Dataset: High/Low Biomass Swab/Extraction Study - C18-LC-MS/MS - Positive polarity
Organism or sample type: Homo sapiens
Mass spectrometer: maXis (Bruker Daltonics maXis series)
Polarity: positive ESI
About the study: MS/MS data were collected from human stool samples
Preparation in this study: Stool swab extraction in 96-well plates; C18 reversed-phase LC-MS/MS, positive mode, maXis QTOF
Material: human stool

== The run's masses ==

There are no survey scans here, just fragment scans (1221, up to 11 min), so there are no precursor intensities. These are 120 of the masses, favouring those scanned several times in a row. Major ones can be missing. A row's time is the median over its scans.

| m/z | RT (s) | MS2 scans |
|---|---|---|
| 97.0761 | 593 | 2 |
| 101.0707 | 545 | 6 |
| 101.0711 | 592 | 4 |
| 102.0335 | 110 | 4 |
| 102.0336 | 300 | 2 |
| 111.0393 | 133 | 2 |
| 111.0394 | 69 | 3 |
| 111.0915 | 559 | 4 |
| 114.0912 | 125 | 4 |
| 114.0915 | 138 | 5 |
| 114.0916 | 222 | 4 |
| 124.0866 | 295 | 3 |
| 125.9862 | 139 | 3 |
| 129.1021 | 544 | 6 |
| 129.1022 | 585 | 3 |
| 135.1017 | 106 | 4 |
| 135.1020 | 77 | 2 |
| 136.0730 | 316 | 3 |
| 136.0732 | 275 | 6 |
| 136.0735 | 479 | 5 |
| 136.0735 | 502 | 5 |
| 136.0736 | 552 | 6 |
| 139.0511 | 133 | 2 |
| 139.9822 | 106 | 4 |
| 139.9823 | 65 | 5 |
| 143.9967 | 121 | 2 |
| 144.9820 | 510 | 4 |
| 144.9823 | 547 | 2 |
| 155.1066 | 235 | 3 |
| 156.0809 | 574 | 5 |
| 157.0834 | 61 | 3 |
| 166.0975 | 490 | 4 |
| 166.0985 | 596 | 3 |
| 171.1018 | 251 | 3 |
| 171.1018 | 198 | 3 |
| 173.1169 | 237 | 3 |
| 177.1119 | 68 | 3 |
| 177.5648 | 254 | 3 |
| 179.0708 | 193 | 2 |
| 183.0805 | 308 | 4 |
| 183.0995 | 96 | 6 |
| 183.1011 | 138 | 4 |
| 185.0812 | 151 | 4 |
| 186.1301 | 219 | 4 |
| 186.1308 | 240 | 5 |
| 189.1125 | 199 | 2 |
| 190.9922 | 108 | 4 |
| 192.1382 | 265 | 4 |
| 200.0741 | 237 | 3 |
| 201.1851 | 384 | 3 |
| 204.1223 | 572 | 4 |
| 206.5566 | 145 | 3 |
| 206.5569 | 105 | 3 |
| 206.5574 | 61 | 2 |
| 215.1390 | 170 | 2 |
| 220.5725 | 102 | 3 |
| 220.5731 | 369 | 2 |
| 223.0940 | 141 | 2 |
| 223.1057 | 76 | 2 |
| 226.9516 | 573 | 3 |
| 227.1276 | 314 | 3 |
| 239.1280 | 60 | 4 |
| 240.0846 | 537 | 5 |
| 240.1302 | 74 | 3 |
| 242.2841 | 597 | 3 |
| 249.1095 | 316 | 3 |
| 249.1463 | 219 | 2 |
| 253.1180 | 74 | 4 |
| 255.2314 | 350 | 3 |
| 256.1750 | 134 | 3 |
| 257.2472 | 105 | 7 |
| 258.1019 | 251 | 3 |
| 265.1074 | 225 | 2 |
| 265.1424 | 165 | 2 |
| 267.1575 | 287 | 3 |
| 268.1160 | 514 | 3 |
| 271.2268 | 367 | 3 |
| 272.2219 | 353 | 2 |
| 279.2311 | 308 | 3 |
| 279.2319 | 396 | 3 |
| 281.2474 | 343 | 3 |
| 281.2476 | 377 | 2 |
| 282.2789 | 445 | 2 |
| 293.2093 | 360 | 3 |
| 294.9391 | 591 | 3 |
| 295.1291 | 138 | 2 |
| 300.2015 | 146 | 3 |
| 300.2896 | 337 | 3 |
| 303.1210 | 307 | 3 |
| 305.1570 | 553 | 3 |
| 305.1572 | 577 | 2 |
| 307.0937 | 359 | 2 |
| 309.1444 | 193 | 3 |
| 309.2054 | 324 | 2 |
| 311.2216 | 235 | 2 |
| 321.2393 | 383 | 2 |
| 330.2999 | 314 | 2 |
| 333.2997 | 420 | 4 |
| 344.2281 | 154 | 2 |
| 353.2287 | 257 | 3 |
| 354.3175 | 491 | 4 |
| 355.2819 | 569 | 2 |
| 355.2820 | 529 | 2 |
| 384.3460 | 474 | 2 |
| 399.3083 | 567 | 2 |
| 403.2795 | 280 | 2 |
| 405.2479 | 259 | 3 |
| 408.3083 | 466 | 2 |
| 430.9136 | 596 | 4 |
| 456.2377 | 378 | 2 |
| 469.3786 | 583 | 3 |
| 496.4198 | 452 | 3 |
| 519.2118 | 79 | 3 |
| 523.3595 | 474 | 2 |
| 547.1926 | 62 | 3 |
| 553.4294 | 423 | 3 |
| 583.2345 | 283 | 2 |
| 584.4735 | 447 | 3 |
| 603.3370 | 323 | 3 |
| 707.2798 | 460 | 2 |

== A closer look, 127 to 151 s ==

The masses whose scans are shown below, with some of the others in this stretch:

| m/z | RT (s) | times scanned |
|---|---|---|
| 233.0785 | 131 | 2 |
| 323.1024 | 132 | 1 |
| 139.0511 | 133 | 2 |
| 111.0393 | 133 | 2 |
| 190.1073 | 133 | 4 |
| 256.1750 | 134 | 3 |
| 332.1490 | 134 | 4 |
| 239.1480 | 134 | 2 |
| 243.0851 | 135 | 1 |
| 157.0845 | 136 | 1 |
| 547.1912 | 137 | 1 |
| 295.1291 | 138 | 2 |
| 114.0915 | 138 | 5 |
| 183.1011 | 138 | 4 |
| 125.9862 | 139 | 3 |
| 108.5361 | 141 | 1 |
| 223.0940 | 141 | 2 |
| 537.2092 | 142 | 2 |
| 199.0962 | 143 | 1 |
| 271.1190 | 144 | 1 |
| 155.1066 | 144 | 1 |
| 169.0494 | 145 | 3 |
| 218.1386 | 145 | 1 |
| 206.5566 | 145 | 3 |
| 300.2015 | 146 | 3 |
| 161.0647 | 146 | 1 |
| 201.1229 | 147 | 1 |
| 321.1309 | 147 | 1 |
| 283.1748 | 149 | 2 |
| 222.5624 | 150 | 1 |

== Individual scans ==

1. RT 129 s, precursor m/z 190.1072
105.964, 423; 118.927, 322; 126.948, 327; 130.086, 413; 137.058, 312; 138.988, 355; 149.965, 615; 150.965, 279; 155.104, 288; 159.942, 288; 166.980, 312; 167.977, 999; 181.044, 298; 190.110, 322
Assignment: Ion formula probably C8H16NO4+. Much of the strong signal is not assigned to this ion.

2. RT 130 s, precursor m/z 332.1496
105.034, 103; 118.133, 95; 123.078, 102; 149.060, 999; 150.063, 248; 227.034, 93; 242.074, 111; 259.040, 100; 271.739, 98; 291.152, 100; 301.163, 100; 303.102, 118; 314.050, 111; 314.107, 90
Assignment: Ion formula probably C18H22NO5+.
Fragment ions:
105.034 C7H5O+
149.060 C9H9O2+ (loss of C9H13NO3)

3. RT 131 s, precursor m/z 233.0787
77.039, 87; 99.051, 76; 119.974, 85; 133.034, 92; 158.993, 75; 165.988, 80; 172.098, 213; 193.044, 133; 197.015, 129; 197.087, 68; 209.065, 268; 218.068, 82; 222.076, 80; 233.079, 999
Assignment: Ion formula probably C11H14NaO4+. Another ion of the same compound would help confirm this.

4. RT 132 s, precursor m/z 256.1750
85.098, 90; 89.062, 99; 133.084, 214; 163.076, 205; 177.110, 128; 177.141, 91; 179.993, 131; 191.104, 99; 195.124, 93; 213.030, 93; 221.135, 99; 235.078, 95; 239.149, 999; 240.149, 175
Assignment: Neutral losses: NH3 to 239.149. No formula scored well. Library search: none.

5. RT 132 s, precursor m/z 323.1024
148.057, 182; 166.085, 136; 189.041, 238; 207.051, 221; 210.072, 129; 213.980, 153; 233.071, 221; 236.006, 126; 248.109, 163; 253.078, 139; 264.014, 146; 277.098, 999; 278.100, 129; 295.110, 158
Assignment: Neutral losses: CH2O2 to 277.098. Candidate ion formulas, none certain: C18H15N2O4+, score 0.65. The first would be C18H14N2O4 as [M+H]+. Assuming C18H15N2O4+: fragment formulas: 295.110 C17H15N2O3+, 277.098 C17H13N2O2+, 248.109 C17H14NO+, 233.071 C15H9N2O+. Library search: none.

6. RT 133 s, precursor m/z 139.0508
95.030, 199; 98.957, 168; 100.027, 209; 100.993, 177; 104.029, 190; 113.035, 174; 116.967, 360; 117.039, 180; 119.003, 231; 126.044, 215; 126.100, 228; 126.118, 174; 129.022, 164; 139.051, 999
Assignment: Ion formula probably C6H7N2O2+. Much of the strong signal is not assigned to this ion.

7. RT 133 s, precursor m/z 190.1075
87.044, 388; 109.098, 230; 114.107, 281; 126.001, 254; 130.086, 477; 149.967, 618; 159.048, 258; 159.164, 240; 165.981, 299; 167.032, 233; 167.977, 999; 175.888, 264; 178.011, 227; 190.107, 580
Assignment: Ion formula C8H16NO4+; adduct and structure open. A better scan would help confirm this. Much of the strong signal is not assigned to this ion.

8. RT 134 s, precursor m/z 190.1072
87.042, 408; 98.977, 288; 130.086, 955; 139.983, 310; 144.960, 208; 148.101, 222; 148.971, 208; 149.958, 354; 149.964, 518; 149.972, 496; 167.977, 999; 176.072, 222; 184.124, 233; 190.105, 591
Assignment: Neutral losses: C2H4O2 to 130.086. No formula scored well. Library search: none.

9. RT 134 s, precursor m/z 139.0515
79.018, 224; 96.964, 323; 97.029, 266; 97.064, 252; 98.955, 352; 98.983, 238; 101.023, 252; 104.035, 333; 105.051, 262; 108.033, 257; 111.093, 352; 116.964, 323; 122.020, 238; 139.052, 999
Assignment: Fragments with one fitting formula: 79.018 C5H3O+. No formula scored well. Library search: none.

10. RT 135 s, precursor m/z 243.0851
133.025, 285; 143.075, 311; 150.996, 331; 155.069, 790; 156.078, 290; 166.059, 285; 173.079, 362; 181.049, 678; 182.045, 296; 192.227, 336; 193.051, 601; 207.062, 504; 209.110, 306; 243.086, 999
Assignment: Ion formula probably C11H15O6+. A better scan would help confirm this. Much of the strong signal is not assigned to this ion.

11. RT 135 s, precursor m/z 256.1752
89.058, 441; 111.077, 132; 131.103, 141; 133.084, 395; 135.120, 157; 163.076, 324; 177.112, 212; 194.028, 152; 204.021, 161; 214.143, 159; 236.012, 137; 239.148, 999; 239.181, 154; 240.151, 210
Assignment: Neutral losses: NH3 to 239.148. No formula scored well. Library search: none.

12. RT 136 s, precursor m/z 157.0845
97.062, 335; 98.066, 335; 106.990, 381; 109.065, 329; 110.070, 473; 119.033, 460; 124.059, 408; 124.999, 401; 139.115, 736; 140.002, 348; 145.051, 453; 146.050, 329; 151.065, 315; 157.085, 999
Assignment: Ion formula probably C6H14NaO3+. The call may need more than this one scan. Much of the strong signal is not assigned to this ion.

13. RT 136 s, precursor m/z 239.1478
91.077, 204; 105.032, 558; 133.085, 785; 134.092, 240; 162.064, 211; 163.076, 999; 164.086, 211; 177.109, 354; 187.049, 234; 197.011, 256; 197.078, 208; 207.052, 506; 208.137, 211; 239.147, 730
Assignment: No formula scored well. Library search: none.

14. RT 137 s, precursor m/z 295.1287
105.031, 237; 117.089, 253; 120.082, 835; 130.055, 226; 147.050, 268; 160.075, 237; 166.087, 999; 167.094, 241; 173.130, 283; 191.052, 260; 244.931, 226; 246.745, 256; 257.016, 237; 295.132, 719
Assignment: Tentatively Glutamylphenylalanine, NC(CCC(=O)NC(Cc1ccccc1)C(=O)O)C(=O)O (C14H18N2O5, [M+H]+). Much of the strong signal is not assigned to this ion.

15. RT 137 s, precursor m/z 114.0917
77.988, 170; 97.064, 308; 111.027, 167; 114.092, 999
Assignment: Ion formula C6H12NO+; adduct and structure open.

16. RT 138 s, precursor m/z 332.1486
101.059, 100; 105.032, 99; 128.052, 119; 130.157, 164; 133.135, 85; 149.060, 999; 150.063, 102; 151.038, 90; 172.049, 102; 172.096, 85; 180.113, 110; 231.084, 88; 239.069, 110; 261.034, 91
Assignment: Ion formula probably C18H22NO5+. A better scan would help confirm this.
Fragment ions:
101.059 C5H9O2+
105.032 C7H5O+
149.060 C9H9O2+ (loss of C9H13NO3)
151.038 C8H7O3+ (loss of C10H15NO2)
172.096 C8H14NO3+ (loss of C10H8O2)
239.069 C15H11O3+

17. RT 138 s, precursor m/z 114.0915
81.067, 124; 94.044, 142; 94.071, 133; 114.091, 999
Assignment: Ion formula probably C6H12NO+.

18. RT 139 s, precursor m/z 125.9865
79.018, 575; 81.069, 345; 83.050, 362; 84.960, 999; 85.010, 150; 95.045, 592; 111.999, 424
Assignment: Fragments with one fitting formula: 79.018 C5H3O+. No formula scored well. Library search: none.

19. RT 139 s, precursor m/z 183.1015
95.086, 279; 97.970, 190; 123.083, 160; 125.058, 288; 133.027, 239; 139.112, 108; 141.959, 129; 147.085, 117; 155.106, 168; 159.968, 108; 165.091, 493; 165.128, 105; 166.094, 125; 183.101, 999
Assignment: Ion formula C10H15O3+; adduct and structure open.

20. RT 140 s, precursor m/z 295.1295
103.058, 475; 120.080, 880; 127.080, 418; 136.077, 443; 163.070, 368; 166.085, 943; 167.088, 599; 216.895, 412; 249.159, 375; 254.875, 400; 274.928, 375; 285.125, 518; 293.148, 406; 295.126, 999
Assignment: Ion formula probably C14H19N2O5+.

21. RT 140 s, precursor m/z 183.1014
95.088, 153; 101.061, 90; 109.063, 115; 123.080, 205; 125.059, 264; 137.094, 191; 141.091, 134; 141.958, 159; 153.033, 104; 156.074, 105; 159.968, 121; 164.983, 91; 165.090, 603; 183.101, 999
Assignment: Ion formula C10H15O3+; adduct and structure open.

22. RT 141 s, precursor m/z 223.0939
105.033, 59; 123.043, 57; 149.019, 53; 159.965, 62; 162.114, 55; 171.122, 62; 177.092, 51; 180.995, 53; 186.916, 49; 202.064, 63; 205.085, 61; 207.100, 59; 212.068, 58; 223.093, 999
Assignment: Ion formula probably C10H16NaO4+. Another ion of the same compound would help confirm this.

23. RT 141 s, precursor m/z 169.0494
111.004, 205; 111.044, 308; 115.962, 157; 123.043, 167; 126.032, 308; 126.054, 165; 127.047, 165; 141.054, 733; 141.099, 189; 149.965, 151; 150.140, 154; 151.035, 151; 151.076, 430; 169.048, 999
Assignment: Neutral losses: CO to 141.054, CH2O2 to 123.043. No formula scored well. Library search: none.

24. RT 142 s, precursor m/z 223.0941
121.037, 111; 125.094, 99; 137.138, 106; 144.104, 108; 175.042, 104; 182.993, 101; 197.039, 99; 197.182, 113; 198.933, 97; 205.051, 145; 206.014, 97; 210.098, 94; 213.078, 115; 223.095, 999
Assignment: Ion formula probably C10H16NaO4+. Another ion of the same compound would help confirm this.

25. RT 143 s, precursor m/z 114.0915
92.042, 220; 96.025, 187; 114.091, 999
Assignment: Ion formula C6H12NO+; adduct and structure open. A better scan would help confirm this.

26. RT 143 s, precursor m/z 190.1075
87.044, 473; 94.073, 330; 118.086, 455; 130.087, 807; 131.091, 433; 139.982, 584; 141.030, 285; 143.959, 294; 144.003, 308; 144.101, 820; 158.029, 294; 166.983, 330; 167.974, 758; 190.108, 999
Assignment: Ion formula C8H16NO4+; adduct and structure open. Much of the strong signal is not assigned to this ion.

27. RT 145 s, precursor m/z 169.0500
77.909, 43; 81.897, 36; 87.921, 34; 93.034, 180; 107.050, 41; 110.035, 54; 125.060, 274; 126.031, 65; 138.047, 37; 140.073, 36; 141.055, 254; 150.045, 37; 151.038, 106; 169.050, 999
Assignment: Ion C8H9O4+, likely [M+H]+ of C8H8O4; structure open.
Fragment ions:
93.034 C6H5O+ (loss of C2H4O3)
107.050 C7H7O+ (loss of CH2O3)
125.060 C7H9O2+ (loss of CO2)
141.055 C7H9O3+ (loss of CO)
151.038 C8H7O3+ (loss of H2O)
169.050 C8H9O4+ (precursor)

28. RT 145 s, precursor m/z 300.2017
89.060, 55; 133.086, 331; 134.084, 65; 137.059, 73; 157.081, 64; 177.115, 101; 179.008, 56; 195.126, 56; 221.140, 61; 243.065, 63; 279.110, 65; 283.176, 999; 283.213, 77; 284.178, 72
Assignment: Tentatively Hexaethylene glycol, OCCOCCOCCOCCOCCOCCO (C12H26O7, [M+NH4]+). A better scan would help confirm this.
Chance of each structure for C12H26O7 [M+NH4]+:
Hexaethylene glycol, OCCOCCOCCOCCOCCOCCO (58%)
none of these (42%)
Fragment ions:
89.060 C4H9O2+
133.086 C6H13O3+
137.059 C8H9O2+
221.140 C10H21O5+
283.176 C12H27O7+ (loss of NH3)

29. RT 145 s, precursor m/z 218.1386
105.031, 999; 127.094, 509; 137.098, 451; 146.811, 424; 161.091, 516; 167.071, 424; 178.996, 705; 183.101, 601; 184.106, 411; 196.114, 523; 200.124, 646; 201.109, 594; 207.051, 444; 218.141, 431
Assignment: Ion formula probably C10H20NO4+. Much of the strong signal is not assigned to this ion.

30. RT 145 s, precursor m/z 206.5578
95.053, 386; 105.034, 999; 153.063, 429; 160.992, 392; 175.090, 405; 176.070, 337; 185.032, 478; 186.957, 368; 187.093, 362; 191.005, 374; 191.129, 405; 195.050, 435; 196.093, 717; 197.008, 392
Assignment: No formula scored well. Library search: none.

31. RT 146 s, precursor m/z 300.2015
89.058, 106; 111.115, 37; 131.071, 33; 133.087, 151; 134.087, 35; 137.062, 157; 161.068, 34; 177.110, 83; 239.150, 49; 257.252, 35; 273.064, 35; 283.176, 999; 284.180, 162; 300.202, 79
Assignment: Tentatively Hexaethylene glycol, OCCOCCOCCOCCOCCOCCO (C12H26O7, [M+NH4]+). A better scan would help confirm this.
Chance of each structure for C12H26O7 [M+NH4]+:
Hexaethylene glycol, OCCOCCOCCOCCOCCOCCO (66%)
none of these (34%)
Fragment ions:
133.087 C6H13O3+
239.150 C10H23O6+ (loss of C2H7NO)
283.176 C12H27O7+ (loss of NH3)
300.202 C12H30NO7+ (precursor)

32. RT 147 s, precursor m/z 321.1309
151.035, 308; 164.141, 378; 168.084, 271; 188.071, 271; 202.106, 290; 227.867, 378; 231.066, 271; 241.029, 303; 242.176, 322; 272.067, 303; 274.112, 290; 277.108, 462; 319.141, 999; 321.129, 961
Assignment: Appears at about the same time as scan 28, and together they fit one molecule, C12H26O7, as [M+NH4]+ there and [M+K]+ here. That would make the ion C12H26KO7+.

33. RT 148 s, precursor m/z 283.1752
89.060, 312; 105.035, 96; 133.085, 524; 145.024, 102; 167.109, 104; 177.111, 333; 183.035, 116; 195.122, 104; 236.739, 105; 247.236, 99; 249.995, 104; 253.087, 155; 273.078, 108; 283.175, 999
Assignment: Appears at about the same time as scan 28, and the two masses fit one molecule, C12H26O7, as [M+NH4]+ there and [M+H]+ here. Tentatively Hexaethylene glycol, OCCOCCOCCOCCOCCOCCO (C12H26O7, [M+H]+).

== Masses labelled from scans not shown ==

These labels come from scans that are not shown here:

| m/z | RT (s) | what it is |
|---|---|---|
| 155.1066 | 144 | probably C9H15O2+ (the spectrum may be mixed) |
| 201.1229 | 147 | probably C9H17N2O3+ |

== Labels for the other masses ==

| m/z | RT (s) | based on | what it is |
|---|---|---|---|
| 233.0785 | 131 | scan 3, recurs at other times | tentatively C11H14NaO4+ (perhaps background, or a peak's tail) |
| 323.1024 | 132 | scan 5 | unknown |
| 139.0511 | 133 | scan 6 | tentatively C6H7N2O2+ (the spectrum may be mixed) |
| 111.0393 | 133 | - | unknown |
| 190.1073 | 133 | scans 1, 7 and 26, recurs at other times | tentatively C8H16NO4+ (the spectrum may be mixed) (perhaps background, or a peak's tail) |
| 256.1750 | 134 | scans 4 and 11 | unknown |
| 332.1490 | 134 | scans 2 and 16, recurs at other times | tentatively C18H22NO5+ (perhaps background, or a peak's tail) |
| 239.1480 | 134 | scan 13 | unknown |
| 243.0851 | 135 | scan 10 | tentatively C11H15O6+ (the spectrum may be mixed) |
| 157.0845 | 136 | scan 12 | tentatively C6H14NaO3+ (the spectrum may be mixed) |
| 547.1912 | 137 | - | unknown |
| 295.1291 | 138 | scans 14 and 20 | tentatively Glutamylphenylalanine, C14H18N2O5 [M+H]+ (the spectrum may be mixed) |
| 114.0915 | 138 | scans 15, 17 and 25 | probably C6H12NO+ |
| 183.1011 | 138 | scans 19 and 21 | probably C10H15O3+ |
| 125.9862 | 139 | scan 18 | unknown |
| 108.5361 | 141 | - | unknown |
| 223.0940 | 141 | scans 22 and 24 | tentatively C10H16NaO4+ |
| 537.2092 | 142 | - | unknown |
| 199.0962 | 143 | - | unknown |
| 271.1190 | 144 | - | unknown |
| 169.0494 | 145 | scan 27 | probably C8H8O4 [M+H]+ |
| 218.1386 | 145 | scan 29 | tentatively C10H20NO4+ (the spectrum may be mixed) |
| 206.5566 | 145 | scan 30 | unknown |
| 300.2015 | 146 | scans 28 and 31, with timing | probably [M+NH4]+ of the molecule that gives 283.1748 (tentatively Hexaethylene glycol), usually a lab contaminant |
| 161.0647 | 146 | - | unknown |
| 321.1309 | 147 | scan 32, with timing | probably [M+K]+ of the molecule that gives 283.1748 (tentatively Hexaethylene glycol), usually a lab contaminant |
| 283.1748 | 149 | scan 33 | tentatively Hexaethylene glycol, C12H26O7 [M+H]+, usually a lab contaminant |
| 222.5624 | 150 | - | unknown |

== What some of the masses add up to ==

- At 149 s, 3 masses probably come from one molecule, tentatively Hexaethylene glycol (C12H26O7), usually a lab contaminant: 283.1748 [M+H]+, 300.2015 [M+NH4]+ and 321.1309 [M+K]+.